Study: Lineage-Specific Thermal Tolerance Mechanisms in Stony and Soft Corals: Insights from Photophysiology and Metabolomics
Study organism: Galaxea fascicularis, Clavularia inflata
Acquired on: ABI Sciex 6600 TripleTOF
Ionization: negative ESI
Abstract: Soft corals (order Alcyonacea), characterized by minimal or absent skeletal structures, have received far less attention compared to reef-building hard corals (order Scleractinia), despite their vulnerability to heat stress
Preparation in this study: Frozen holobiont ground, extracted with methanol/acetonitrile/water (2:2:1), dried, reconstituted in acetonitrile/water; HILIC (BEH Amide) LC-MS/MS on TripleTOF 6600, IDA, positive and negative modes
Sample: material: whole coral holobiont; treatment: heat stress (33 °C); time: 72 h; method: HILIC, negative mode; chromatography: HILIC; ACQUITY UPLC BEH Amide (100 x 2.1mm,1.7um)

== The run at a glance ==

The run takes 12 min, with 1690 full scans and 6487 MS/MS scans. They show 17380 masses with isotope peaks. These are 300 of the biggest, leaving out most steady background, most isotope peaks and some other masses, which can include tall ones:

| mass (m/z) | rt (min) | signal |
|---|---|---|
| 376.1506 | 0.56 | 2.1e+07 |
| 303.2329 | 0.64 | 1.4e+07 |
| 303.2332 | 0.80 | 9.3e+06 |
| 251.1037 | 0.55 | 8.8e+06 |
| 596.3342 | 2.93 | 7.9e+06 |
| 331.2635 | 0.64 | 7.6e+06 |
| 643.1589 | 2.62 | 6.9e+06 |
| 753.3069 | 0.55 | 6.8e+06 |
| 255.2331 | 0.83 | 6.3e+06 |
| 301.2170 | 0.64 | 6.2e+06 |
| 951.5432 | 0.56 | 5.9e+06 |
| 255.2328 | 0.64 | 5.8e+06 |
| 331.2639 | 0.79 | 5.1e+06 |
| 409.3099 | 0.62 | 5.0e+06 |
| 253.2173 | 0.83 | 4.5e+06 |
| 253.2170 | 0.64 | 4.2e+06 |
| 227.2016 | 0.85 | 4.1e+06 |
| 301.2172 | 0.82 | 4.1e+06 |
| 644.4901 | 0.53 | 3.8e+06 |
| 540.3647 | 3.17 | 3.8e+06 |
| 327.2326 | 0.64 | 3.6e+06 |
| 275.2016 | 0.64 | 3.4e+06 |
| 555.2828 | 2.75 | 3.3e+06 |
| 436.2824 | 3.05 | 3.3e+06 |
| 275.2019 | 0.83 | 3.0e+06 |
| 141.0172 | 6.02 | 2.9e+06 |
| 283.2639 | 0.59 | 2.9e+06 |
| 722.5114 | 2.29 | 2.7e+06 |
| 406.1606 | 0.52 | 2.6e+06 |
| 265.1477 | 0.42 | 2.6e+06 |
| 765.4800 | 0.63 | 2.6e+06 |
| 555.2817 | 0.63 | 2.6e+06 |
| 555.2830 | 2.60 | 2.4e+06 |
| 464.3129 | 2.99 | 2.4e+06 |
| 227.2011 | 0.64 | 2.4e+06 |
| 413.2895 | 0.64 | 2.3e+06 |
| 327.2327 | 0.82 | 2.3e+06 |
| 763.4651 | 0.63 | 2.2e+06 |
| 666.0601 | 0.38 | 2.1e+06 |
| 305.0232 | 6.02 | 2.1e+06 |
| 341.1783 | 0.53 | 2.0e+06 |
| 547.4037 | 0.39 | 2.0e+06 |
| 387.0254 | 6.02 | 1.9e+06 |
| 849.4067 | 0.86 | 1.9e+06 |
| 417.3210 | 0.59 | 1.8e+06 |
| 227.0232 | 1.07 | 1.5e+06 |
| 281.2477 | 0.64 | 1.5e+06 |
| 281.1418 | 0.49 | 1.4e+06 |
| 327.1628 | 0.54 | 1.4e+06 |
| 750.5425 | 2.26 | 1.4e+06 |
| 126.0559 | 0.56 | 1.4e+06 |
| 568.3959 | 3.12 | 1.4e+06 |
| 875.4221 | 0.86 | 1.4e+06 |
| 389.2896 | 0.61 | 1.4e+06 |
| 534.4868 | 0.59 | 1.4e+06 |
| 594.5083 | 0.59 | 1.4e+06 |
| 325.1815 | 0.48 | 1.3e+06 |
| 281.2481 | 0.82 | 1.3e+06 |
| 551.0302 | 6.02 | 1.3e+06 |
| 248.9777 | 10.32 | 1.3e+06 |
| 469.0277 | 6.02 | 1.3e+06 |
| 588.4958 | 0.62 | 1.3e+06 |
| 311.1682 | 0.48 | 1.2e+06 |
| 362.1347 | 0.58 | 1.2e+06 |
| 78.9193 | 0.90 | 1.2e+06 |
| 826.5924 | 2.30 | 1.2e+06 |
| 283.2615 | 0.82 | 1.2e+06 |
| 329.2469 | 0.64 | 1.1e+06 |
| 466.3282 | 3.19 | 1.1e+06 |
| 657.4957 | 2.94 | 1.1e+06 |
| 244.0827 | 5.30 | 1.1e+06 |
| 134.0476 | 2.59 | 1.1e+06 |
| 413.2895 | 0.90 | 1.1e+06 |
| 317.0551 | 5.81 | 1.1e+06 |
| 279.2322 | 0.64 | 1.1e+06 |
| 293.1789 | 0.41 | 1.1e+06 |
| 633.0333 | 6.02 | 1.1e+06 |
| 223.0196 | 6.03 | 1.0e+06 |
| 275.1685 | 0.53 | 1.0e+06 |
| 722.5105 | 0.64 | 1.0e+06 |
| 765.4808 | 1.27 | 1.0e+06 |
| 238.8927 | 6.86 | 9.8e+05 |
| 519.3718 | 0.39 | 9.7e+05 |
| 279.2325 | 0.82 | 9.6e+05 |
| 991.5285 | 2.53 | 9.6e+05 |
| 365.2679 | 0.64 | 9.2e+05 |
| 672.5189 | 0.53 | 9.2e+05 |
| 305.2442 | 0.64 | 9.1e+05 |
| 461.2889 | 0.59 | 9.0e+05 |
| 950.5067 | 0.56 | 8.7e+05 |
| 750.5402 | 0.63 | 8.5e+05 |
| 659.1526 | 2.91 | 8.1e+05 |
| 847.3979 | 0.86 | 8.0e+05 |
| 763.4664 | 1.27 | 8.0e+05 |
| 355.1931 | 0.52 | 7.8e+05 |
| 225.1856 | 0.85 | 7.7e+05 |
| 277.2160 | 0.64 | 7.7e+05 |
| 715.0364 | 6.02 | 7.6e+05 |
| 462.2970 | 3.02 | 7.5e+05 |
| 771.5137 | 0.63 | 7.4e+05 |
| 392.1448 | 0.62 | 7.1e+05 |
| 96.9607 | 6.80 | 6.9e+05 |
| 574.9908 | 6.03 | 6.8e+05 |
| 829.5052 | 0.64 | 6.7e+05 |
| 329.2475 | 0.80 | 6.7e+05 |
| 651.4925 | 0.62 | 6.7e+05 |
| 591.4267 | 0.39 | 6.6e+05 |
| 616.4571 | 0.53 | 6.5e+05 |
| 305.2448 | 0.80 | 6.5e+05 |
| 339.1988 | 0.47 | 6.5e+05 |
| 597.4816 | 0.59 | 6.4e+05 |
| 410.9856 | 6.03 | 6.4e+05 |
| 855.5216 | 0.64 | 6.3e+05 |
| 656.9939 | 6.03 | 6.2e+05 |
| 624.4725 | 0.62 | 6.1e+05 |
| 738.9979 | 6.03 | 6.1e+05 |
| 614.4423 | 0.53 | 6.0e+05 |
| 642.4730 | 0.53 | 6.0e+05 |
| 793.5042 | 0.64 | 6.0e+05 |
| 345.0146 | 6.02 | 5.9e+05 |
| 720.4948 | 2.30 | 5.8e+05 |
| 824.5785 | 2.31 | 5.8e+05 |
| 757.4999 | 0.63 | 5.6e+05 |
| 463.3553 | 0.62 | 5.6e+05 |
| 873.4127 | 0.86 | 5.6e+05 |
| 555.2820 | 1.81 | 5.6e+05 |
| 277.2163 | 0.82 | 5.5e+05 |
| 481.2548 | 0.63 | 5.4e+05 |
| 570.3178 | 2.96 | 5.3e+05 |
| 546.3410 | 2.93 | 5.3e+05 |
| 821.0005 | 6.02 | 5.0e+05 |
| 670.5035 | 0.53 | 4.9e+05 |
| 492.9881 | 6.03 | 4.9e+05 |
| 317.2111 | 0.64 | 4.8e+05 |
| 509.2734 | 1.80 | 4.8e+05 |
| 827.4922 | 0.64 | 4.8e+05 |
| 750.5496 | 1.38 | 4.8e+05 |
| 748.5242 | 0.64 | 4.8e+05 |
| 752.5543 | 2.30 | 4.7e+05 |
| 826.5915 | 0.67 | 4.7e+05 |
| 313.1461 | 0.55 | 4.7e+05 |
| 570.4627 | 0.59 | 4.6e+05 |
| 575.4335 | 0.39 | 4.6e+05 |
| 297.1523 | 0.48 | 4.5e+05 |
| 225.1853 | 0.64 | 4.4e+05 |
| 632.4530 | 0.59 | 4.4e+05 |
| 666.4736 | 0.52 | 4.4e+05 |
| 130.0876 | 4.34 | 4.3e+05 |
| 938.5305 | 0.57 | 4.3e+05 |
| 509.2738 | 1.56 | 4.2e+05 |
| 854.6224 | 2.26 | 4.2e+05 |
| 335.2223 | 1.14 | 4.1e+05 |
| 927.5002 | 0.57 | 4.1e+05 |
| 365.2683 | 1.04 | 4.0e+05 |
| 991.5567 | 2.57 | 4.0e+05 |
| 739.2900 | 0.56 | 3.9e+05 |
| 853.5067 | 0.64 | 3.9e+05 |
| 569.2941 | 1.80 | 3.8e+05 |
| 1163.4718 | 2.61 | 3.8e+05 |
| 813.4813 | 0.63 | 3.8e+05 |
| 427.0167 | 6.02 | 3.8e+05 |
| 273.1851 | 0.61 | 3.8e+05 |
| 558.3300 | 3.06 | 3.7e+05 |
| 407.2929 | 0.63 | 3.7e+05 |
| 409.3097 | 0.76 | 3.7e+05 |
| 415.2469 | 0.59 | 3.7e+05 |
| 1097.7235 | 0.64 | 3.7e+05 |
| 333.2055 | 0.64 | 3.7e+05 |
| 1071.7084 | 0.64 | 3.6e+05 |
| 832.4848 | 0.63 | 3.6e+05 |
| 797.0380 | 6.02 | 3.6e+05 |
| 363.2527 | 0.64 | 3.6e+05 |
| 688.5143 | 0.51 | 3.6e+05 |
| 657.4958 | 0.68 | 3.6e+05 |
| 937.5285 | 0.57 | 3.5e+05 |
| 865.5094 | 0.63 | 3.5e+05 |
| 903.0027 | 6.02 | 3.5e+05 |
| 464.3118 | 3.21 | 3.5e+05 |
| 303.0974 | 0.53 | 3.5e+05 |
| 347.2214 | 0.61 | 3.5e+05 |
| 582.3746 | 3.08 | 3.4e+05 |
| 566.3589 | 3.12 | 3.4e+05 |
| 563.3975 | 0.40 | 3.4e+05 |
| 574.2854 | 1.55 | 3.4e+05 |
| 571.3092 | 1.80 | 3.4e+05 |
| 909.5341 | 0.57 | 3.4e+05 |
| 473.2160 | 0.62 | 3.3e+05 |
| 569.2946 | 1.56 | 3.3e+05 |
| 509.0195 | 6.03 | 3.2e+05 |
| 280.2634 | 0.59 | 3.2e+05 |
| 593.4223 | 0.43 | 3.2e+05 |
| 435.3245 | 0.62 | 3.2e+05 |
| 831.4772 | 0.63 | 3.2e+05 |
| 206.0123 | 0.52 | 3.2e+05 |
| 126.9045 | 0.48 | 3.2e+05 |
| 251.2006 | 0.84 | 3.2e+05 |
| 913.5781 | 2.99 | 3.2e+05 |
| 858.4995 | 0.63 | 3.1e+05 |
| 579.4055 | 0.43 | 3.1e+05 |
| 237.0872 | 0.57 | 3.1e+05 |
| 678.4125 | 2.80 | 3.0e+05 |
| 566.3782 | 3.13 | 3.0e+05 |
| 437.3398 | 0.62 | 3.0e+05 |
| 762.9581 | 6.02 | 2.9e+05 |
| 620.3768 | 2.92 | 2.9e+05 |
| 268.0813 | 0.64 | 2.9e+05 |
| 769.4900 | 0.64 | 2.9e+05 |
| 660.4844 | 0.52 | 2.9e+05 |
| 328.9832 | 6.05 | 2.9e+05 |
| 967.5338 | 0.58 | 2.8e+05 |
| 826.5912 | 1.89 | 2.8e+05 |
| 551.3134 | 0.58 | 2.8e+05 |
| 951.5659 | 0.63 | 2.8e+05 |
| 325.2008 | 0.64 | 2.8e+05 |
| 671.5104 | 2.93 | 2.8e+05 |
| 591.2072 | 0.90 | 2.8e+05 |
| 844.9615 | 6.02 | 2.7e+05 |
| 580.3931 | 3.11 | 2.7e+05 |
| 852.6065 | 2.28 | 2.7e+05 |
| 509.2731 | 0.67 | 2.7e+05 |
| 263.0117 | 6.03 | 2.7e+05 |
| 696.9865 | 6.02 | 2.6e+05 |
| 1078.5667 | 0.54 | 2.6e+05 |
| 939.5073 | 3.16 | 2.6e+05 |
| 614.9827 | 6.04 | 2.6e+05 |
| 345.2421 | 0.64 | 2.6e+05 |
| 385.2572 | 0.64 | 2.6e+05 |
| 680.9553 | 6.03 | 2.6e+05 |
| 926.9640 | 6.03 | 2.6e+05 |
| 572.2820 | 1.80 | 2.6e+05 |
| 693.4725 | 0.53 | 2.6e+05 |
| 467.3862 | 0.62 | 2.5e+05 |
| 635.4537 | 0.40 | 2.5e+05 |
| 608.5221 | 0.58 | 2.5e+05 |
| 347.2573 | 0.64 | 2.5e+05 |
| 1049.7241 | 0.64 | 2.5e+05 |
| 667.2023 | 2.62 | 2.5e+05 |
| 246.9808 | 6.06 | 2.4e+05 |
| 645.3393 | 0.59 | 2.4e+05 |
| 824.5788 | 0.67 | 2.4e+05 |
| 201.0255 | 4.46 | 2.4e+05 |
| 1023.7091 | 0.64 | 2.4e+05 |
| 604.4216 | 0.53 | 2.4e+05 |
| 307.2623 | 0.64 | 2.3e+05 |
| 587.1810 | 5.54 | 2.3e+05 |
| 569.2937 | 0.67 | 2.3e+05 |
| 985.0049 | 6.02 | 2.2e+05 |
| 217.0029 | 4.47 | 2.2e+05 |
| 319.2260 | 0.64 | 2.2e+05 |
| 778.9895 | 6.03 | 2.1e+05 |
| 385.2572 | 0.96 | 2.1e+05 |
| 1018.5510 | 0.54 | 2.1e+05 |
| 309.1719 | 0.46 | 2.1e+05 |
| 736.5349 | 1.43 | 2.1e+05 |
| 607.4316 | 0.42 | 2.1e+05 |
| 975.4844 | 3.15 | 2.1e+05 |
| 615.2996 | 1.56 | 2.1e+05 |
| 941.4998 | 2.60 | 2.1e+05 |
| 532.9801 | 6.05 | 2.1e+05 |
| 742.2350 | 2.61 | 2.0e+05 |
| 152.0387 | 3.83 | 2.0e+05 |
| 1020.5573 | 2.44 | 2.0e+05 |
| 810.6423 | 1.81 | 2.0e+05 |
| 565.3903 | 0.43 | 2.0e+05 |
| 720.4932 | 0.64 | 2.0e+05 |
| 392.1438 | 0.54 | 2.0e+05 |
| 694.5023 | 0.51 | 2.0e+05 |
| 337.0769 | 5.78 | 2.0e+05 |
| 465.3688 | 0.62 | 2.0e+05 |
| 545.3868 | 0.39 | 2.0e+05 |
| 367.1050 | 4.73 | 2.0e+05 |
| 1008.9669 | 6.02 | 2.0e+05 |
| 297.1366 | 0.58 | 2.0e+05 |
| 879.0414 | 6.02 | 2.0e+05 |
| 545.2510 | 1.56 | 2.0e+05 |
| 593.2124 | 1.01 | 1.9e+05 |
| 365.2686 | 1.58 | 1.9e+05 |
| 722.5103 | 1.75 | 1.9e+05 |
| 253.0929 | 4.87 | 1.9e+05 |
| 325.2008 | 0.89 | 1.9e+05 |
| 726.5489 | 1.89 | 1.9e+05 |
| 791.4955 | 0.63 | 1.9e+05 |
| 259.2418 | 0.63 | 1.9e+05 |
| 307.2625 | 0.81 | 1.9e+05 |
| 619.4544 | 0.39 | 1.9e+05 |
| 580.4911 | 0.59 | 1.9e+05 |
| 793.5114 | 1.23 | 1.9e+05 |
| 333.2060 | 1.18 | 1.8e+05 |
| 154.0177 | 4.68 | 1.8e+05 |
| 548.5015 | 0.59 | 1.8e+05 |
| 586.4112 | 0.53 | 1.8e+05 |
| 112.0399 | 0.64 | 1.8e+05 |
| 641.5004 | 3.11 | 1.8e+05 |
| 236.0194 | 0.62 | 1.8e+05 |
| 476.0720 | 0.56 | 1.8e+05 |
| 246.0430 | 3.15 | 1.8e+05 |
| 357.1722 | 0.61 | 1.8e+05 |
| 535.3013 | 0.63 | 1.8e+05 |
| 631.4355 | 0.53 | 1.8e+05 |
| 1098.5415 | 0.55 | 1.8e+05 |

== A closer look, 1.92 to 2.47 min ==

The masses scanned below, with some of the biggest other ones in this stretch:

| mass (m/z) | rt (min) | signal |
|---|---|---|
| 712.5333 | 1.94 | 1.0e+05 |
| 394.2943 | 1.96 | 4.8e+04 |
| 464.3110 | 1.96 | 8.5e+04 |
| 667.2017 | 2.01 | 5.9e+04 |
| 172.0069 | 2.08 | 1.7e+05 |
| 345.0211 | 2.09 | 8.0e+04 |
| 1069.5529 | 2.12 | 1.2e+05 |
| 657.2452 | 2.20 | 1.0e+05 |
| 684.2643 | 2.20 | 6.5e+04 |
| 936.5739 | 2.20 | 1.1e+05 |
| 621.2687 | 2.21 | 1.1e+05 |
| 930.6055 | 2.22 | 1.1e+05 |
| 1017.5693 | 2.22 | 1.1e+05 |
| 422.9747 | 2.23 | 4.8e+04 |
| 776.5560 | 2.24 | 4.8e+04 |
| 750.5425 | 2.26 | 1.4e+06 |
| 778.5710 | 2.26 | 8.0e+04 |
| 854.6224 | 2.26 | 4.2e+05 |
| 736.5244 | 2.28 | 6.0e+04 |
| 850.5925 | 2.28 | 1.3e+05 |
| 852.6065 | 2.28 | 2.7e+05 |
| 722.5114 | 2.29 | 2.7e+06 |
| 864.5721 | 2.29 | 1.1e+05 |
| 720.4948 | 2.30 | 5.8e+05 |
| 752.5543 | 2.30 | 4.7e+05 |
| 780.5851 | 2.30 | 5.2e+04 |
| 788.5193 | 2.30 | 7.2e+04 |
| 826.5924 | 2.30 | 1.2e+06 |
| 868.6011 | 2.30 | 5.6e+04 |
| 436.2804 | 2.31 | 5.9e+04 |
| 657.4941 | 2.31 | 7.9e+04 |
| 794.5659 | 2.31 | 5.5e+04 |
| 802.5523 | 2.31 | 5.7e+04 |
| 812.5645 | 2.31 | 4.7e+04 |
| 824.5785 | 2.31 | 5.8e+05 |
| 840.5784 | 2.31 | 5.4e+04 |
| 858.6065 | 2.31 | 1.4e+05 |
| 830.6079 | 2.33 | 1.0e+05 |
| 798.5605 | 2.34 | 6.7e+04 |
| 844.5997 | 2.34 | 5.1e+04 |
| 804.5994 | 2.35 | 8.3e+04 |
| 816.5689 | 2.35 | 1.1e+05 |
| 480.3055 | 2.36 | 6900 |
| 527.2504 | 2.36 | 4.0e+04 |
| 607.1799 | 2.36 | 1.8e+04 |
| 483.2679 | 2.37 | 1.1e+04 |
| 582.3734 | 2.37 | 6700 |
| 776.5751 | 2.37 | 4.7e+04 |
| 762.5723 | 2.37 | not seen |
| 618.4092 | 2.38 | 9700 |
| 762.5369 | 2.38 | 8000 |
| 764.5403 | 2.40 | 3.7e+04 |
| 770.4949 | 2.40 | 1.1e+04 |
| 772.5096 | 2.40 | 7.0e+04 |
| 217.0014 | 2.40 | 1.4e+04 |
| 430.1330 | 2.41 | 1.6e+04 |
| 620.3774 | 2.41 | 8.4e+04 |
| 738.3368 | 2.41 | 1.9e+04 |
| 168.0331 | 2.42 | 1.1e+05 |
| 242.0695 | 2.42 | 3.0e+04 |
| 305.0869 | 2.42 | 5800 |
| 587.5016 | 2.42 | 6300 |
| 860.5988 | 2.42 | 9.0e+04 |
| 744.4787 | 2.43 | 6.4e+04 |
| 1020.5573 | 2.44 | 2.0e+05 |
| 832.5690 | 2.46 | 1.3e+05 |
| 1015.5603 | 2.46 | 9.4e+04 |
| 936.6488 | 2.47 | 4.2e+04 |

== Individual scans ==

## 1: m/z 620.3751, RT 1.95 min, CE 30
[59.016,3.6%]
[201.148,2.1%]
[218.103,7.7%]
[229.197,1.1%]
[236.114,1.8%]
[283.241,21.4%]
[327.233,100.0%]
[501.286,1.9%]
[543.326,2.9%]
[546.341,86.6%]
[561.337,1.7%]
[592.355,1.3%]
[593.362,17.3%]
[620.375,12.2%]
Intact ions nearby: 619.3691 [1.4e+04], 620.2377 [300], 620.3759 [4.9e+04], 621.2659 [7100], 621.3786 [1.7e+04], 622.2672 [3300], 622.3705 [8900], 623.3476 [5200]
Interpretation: Losses from the precursor: HCN to 593.362. Ranked ion formulas (unconfirmed): C34H54NO9- 0.20; C29H54N3O11- 0.10. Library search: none.

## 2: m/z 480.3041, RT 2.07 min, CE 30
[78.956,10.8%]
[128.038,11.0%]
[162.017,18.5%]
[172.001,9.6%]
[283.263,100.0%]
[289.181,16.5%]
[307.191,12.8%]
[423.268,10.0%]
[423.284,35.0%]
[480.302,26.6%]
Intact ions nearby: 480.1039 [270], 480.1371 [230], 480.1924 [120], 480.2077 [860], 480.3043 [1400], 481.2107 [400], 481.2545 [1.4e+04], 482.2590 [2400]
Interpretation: Tentatively the lipid LPE 18:0 (C23H48NO7P, [M-H]-). (p = 0.57) The spectrum may be mixed.
Fragment ions:
  162.017 CH9NO6P-
  172.001 C2H7NO6P-
  283.263 C18H35O2-
  423.284 C21H44O6P- (loss of C2H3NO)

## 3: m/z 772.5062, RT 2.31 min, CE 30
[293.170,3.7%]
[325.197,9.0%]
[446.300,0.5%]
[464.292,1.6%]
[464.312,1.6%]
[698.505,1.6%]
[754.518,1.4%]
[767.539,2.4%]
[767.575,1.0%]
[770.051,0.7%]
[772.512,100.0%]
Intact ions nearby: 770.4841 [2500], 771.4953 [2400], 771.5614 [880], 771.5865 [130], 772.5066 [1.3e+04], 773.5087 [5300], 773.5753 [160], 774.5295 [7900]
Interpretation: Tentatively CCCCCCCCCCCCCCCCC=COCC(COP(=O)(O)OCCN)OC(=O)CC=CCC1C(O)CC(O)C1C=CC(O)CCCCC or a related isomer (C41H76NO10P, [M-H]-). (p = 0.50). Likely class: Glycerophospholipids.
Fragment ions:
  325.197 C25H25-
  446.300 C23H45NO5P-
  464.292 C26H43NO4P-
  464.312 C23H47NO6P-
  698.505 C39H73NO7P- (loss of C2H2O3)
  772.512 precursor
Candidates for C41H76NO10P [M-H]-, with the chance of each:
  CCCCCCCCCCCCCCCCC=COCC(COP(=O)(O)OCCN)OC(=O)CC=CCC1C(O)CC(O)C1C=CC(O)CCCCC (0.39)
  CCCCCCCCCCCCCCCCC=COC(COC(=O)CC=CCC1C(O)CC(O)C1C=CC(O)CCCCC)COP(=O)(O)OCCN (0.27)
  other (0.34)

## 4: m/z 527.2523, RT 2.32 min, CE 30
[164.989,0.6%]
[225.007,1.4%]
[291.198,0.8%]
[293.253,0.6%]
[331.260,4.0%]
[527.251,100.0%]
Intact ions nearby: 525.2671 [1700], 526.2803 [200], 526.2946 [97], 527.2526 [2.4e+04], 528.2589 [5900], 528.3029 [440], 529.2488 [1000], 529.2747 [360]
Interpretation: Tentatively the lipid SQMG 14:0 (C23H44O11S, [M-H]-). A better scan would help confirm this. (p = 0.56).
Fragment ions:
  225.007 C6H9O7S-
  291.198 C15H31O3S-
  331.260 C22H35O2-
  527.251 precursor

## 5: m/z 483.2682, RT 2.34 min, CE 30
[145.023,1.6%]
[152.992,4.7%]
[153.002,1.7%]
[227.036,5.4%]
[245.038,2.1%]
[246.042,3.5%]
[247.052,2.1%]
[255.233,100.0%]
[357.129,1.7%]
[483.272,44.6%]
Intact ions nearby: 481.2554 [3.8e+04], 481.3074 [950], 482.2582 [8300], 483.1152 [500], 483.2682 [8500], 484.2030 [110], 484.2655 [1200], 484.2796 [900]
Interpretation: Tentatively the lipid LPG 16:0 (C22H45O9P, [M-H]-). (p = 0.64).
Fragment ions:
  255.233 C16H31O2-
  483.272 precursor

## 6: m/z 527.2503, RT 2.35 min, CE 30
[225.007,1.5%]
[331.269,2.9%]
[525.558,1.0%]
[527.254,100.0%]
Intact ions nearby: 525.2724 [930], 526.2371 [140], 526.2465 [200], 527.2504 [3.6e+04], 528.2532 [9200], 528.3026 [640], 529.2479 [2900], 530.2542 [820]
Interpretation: Tentatively the lipid SQMG 14:0 (C23H44O11S, [M-H]-). A better scan would help confirm this. (p = 0.56).
Fragment ions:
  225.007 C6H9O7S-
  331.269 C19H39O2S-
  527.254 precursor

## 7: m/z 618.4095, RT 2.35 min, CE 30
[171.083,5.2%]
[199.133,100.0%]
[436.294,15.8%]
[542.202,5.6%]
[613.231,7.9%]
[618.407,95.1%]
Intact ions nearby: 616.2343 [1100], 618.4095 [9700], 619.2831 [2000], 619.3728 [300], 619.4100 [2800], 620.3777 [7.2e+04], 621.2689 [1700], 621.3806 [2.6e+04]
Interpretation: Ranked ion formulas (unconfirmed): C32H61NO8P- 0.48. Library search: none.

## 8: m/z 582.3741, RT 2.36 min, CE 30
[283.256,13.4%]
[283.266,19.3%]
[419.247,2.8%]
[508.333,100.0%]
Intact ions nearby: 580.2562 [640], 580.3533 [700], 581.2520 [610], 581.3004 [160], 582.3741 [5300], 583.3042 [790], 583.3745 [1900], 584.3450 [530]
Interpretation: Best ion formula, uncertain: C28H57NO9P-. A better scan would help confirm this. Some main peaks are unassigned, so the spectrum may be mixed.

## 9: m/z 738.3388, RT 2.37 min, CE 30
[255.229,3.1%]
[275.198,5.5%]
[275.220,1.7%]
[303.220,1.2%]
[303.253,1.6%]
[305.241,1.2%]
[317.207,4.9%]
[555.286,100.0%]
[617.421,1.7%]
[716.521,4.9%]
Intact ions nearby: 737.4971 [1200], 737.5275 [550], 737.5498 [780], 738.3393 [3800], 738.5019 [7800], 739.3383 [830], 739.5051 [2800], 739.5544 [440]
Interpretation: No formula scored well. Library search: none. The spectrum may be mixed.

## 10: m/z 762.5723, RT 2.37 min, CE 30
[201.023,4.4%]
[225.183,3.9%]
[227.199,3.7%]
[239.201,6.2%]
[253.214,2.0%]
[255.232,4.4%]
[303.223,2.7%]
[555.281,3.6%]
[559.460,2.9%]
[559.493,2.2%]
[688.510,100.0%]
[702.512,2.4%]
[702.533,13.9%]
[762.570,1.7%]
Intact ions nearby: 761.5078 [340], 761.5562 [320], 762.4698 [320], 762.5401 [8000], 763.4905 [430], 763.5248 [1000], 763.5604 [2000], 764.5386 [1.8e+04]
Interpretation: Best ion formula, uncertain: C41H80NO11-.

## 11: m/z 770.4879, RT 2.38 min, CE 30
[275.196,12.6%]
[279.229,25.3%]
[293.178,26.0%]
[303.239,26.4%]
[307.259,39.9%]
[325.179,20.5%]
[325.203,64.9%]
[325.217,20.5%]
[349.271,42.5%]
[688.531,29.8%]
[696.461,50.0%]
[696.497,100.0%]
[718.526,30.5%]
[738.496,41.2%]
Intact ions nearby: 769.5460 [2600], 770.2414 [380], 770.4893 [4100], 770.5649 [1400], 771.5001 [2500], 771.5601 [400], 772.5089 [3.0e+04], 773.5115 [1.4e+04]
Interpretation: Best ion formula, uncertain: C41H73NO10P-. A better scan would help confirm this. (p = 0.75).
Fragment ions:
  325.203 C18H29O5-
  349.271 C22H37O3-
  696.497 C39H71NO7P- (loss of C2H2O3)
Candidates for C41H74NO10P [M-H]-, with the chance of each:
  CCCCCCCCC=CCCCCCCC=COC(COC(=O)CC=CCC1C(O)CC(O)C1C=CC(O)CCCCC)COP(=O)(O)OCCN (0.12)
  CCCCCCC=CCCCCCCCCC=COC(COC(=O)CC=CCC1C(O)CC(O)C1C=CC(O)CCCCC)COP(=O)(O)OCCN (0.10)
  CCCCCCC=CCCCCCCCCC=COCC(COP(=O)(O)OCCN)OC(=O)CC=CCC1C(O)CC(O)C1C=CC(O)CCCCC (0.05)
  CCCCCCCCC=CCCCCCCC=COCC(COP(=O)(O)OCCN)OC(=O)CC=CCC1C(O)CC(O)C1C=CC(O)CCCCC (0.04)
  other (0.69)

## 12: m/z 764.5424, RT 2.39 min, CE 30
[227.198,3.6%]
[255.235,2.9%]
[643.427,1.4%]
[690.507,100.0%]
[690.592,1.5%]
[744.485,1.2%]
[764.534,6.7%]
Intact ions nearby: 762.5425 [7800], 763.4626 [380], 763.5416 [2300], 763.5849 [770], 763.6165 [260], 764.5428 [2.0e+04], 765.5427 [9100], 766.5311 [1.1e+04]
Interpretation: Lipid PC 30:0 (C38H76NO8P, [M+CH3COO]-); chains and positions are not fixed. (p = 0.96)

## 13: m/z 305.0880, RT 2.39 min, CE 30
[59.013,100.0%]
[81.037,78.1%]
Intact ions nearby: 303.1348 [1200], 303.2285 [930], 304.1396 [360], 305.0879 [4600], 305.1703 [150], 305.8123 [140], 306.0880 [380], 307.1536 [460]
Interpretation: Best ion formula, uncertain: C12H17O9-. A better scan would help confirm this. (p = 0.81).
Fragment ions:
  59.013 C2H3O2-

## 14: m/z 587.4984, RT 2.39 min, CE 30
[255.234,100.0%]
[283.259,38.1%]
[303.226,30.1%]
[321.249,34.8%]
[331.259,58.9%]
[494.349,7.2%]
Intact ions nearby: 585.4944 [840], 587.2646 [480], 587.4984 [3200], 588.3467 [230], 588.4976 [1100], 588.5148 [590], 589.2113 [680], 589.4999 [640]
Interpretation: Best ion formula, uncertain: C38H67O4-. A better scan would help confirm this. Some main peaks are unassigned, so the spectrum may be mixed.

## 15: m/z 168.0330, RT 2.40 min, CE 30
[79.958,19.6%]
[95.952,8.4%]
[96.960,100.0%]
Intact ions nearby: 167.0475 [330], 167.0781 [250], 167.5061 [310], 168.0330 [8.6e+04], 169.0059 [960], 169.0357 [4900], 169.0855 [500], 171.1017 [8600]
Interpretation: Likely formula C4H11NO4S ([M-H]-, ion C4H10NO4S-). (p = 1.00). Likely class: Organic sulfuric acids and derivatives.
Fragment ions:
  96.960 HO4S- (loss of C4H9N)
Candidates for C4H11NO4S [M-H]-, with the chance of each:
  [2-(dimethylamino)ethoxy]sulfonic acid, CN(C)CCOS(=O)(=O)O (0.18)
  2-(ethylamino)ethyl hydrogen sulfate, CCNCCOS(=O)(=O)O (0.07)
  (2-amino-2-methylpropyl) hydrogen sulfate, CC(C)(N)COS(=O)(=O)O (0.03)
  other (0.72)

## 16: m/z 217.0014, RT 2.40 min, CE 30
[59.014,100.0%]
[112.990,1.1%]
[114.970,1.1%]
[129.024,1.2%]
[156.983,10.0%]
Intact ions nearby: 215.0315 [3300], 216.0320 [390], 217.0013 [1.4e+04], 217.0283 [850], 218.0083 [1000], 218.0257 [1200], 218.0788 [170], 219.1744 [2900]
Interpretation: By mass alone: 59.014 C2H3O2-. Ranked ion formulas (unconfirmed): C4H11O6P2- 0.17. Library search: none.

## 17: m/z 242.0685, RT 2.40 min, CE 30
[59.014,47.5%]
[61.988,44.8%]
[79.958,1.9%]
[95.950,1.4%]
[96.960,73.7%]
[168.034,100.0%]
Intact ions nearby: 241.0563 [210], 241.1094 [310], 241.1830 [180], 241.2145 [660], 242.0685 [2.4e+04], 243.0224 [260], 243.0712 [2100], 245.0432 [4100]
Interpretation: Ranked ion formulas (unconfirmed): C7H16NO6S- 0.72. If C7H16NO6S-: fragments: 168.034 C4H10NO4S-, 96.960 HO4S-, 59.014 C2H3O2-. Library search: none.

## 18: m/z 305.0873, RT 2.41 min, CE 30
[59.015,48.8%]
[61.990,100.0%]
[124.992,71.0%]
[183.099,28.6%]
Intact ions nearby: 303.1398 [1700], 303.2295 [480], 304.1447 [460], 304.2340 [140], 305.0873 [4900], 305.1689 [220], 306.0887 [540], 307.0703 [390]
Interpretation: Best ion formula, uncertain: C12H17O9-. A better scan would help confirm this. Some main peaks are unassigned, so the spectrum may be mixed.

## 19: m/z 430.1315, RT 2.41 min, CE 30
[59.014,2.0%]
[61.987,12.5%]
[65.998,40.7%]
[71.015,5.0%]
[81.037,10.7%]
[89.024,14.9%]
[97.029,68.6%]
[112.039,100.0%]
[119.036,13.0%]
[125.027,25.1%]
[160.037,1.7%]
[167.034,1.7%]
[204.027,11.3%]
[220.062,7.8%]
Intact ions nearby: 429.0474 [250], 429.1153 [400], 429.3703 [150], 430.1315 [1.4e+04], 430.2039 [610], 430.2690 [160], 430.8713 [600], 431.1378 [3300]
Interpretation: By mass alone: 71.015 C3H3O2-. Ranked ion formulas (unconfirmed): C18H24NO11- 0.43. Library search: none.

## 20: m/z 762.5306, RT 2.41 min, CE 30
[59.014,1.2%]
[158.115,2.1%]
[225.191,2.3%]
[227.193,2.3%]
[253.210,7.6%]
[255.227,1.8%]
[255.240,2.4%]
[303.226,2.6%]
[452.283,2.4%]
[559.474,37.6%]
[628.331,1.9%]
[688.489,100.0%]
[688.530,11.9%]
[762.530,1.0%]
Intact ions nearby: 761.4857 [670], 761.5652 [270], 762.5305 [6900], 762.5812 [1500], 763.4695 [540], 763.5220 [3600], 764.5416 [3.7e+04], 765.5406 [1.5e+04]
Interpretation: Composition C40H77NO10P-; not identified further. (p = 0.93). Likely class: Glycerophospholipids. This ion alone may not settle the call.
Fragment ions:
  559.474 C36H63O4-
  688.489 C37H71NO8P- (loss of C3H6O2)
  688.530 C38H75NO7P- (loss of C2H2O3)
  762.530 precursor

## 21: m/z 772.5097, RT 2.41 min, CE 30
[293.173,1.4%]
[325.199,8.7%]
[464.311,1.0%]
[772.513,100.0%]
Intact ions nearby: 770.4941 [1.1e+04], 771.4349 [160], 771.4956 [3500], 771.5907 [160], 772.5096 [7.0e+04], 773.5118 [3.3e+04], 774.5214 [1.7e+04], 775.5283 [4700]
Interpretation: Appears at about the same time as scan 12, and the two masses fit one molecule, C38H76NO8P, as [M+CH3COO]- there and [M-H+HCOONa]- here. Without that clue: Tentatively CCCCCCCCCCCCCCCCC=COCC(COP(=O)(O)OCCN)OC(=O)CC=CCC1C(O)CC(O)C1C=CC(O)CCCCC or a related isomer (C41H76NO10P, [M-H]-). (p = 0.51). Likely class: Glycerophospholipids.
Fragment ions:
  293.173 C17H25O4-
  464.311 C23H47NO6P-
  772.513 precursor
Candidates for C41H76NO10P [M-H]-, with the chance of each:
  CCCCCCCCCCCCCCCCC=COCC(COP(=O)(O)OCCN)OC(=O)CC=CCC1C(O)CC(O)C1C=CC(O)CCCCC (0.39)
  CCCCCCCCCCCCCCCCC=COC(COC(=O)CC=CCC1C(O)CC(O)C1C=CC(O)CCCCC)COP(=O)(O)OCCN (0.27)
  other (0.34)

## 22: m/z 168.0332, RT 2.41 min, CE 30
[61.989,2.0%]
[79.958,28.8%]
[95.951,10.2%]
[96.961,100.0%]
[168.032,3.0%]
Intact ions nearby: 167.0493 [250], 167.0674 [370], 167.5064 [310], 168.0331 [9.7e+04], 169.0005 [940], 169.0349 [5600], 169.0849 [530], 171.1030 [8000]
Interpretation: Likely formula C4H11NO4S ([M-H]-, ion C4H10NO4S-). (p = 1.00). Likely class: Organic sulfuric acids and derivatives.
Fragment ions:
  96.961 HO4S- (loss of C4H9N)
  168.032 precursor
Candidates for C4H11NO4S [M-H]-, with the chance of each:
  [2-(dimethylamino)ethoxy]sulfonic acid, CN(C)CCOS(=O)(=O)O (0.18)
  2-(ethylamino)ethyl hydrogen sulfate, CCNCCOS(=O)(=O)O (0.07)
  (2-amino-2-methylpropyl) hydrogen sulfate, CC(C)(N)COS(=O)(=O)O (0.03)
  other (0.72)

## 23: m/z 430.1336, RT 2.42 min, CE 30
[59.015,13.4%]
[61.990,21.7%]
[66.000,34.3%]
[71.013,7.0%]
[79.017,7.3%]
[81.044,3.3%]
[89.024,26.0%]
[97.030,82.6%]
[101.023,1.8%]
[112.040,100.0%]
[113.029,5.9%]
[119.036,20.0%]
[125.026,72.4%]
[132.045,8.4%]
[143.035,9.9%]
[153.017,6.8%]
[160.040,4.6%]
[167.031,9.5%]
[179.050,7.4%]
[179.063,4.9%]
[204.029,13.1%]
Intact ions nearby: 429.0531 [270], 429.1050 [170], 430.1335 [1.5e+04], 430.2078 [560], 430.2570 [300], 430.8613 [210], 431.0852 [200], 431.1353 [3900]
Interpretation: By mass alone: 89.024 C3H5O3-, 71.013 C3H3O2-, 59.015 C2H3O2-. No formula scored well. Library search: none.

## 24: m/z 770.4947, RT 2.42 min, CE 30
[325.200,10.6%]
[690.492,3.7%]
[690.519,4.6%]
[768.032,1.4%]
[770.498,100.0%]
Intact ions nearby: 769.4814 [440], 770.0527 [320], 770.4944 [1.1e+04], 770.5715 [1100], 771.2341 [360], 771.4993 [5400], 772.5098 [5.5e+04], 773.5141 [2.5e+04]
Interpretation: Best ion formula, uncertain: C41H73NO10P-. A better scan would help confirm this. (p = 0.78).
Fragment ions:
  325.200 C18H29O5-
  770.498 precursor
Candidates for C41H74NO10P [M-H]-, with the chance of each:
  CCCCCCCCC=CCCCCCCC=COC(COC(=O)CC=CCC1C(O)CC(O)C1C=CC(O)CCCCC)COP(=O)(O)OCCN (0.12)
  CCCCCCC=CCCCCCCCCC=COC(COC(=O)CC=CCC1C(O)CC(O)C1C=CC(O)CCCCC)COP(=O)(O)OCCN (0.10)
  CCCCCCC=CCCCCCCCCC=COCC(COP(=O)(O)OCCN)OC(=O)CC=CCC1C(O)CC(O)C1C=CC(O)CCCCC (0.05)
  CCCCCCCCC=CCCCCCCC=COCC(COP(=O)(O)OCCN)OC(=O)CC=CCC1C(O)CC(O)C1C=CC(O)CCCCC (0.04)
  other (0.69)

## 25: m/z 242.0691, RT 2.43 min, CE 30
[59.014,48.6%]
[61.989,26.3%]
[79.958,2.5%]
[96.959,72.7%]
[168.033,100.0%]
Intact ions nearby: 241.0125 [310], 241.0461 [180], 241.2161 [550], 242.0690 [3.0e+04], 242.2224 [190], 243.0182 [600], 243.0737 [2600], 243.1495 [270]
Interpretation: Ranked ion formulas (unconfirmed): C7H16NO6S- 0.80. If C7H16NO6S-: peaks explained: 168.033 C4H10NO4S-, 96.959 HO4S-, 59.014 C2H3O2-. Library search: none.

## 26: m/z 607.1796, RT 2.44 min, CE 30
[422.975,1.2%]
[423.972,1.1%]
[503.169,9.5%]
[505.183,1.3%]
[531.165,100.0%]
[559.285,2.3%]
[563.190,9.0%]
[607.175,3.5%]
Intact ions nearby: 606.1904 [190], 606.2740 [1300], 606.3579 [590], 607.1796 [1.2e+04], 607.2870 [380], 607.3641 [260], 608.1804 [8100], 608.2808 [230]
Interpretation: Ranked ion formulas (unconfirmed): C32H31O12- 0.25. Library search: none.

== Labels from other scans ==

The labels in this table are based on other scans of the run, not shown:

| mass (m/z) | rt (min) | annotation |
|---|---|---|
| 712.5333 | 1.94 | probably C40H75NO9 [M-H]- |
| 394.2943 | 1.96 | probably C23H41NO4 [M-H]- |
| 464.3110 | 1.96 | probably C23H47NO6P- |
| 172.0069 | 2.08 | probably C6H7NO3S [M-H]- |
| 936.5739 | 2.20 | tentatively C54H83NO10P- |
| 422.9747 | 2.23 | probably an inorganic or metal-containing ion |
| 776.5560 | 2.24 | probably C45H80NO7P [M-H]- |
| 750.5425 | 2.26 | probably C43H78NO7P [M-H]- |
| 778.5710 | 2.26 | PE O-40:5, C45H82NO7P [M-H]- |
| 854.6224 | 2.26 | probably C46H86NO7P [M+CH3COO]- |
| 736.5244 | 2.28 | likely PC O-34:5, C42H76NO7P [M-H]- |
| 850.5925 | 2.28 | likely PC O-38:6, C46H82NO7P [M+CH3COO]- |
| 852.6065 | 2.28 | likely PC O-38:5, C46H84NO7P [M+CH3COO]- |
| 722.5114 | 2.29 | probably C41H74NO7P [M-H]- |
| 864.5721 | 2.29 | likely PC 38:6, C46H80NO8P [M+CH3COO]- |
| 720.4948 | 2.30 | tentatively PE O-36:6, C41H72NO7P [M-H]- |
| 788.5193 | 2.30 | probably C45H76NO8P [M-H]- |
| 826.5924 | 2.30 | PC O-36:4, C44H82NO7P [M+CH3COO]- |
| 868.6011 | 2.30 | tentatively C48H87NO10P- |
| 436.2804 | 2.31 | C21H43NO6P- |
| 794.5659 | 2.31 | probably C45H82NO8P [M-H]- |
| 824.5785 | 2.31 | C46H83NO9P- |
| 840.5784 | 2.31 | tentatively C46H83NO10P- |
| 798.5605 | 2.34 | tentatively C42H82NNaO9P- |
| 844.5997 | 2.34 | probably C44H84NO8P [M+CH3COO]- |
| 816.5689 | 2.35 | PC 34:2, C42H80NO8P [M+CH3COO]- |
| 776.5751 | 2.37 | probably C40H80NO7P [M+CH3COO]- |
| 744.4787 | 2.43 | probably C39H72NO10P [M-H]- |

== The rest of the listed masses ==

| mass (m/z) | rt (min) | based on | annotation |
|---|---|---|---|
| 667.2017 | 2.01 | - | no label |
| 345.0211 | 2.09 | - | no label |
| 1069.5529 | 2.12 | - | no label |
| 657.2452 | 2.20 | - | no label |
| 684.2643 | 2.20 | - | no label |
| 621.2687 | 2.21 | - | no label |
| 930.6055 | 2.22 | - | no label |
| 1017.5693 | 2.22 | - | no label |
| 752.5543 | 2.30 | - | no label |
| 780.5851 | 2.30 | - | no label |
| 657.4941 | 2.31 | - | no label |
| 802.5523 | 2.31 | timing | probably [M+Cl]- of the molecule that gives 826.5924 (PC O-36:4) |
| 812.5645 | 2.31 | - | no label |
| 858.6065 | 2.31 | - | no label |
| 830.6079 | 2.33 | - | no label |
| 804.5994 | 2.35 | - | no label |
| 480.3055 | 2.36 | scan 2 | tentatively LPE 18:0, C23H48NO7P [M-H]- (the spectrum may be mixed) |
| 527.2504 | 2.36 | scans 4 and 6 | tentatively SQMG 14:0, C23H44O11S [M-H]- |
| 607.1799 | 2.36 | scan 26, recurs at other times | no label (perhaps background, or a peak's tail) |
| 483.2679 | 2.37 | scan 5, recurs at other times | tentatively LPG 16:0, C22H45O9P [M-H]- (perhaps background, or a peak's tail) |
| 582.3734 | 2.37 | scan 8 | tentatively C28H57NO9P- (the spectrum may be mixed) |
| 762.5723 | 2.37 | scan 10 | tentatively C41H80NO11- (not in the survey scan, so doubtful) |
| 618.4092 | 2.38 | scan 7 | no label |
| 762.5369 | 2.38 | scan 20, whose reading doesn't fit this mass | no label |
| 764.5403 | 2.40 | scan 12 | PC 30:0, C38H76NO8P [M+CH3COO]- |
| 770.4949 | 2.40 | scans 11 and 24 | tentatively C41H73NO10P- |
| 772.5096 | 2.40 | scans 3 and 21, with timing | tentatively CCCCCCCCCCCCCCCCC=COCC(COP(=O)(O)OCCN)OC(=O)CC=CCC1C(O)CC(O)C1C=CC(O)CCCCC or an isomer, C41H76NO10P [M-H]-, though it may just be [M-H+HCOONa]- of the molecule that gives 764.5403 (PC 30:0) |
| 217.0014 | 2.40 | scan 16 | no label |
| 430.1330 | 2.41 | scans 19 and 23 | no label |
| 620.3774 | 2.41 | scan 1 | no label |
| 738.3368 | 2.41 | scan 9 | no label |
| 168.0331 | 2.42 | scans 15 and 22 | probably C4H11NO4S [M-H]- |
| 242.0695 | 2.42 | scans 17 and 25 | no label |
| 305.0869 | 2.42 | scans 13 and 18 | tentatively C12H17O9- |
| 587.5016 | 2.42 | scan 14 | tentatively C38H67O4- (the spectrum may be mixed) |
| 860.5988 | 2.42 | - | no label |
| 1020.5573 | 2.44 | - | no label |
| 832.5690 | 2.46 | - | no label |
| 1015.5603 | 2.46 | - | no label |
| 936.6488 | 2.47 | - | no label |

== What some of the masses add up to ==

- At 2.30 min, 2 masses probably come from one molecule, PC O-36:4 (C44H82NO7P): 826.5924 [M+CH3COO]- and 802.5523 [M+Cl]-.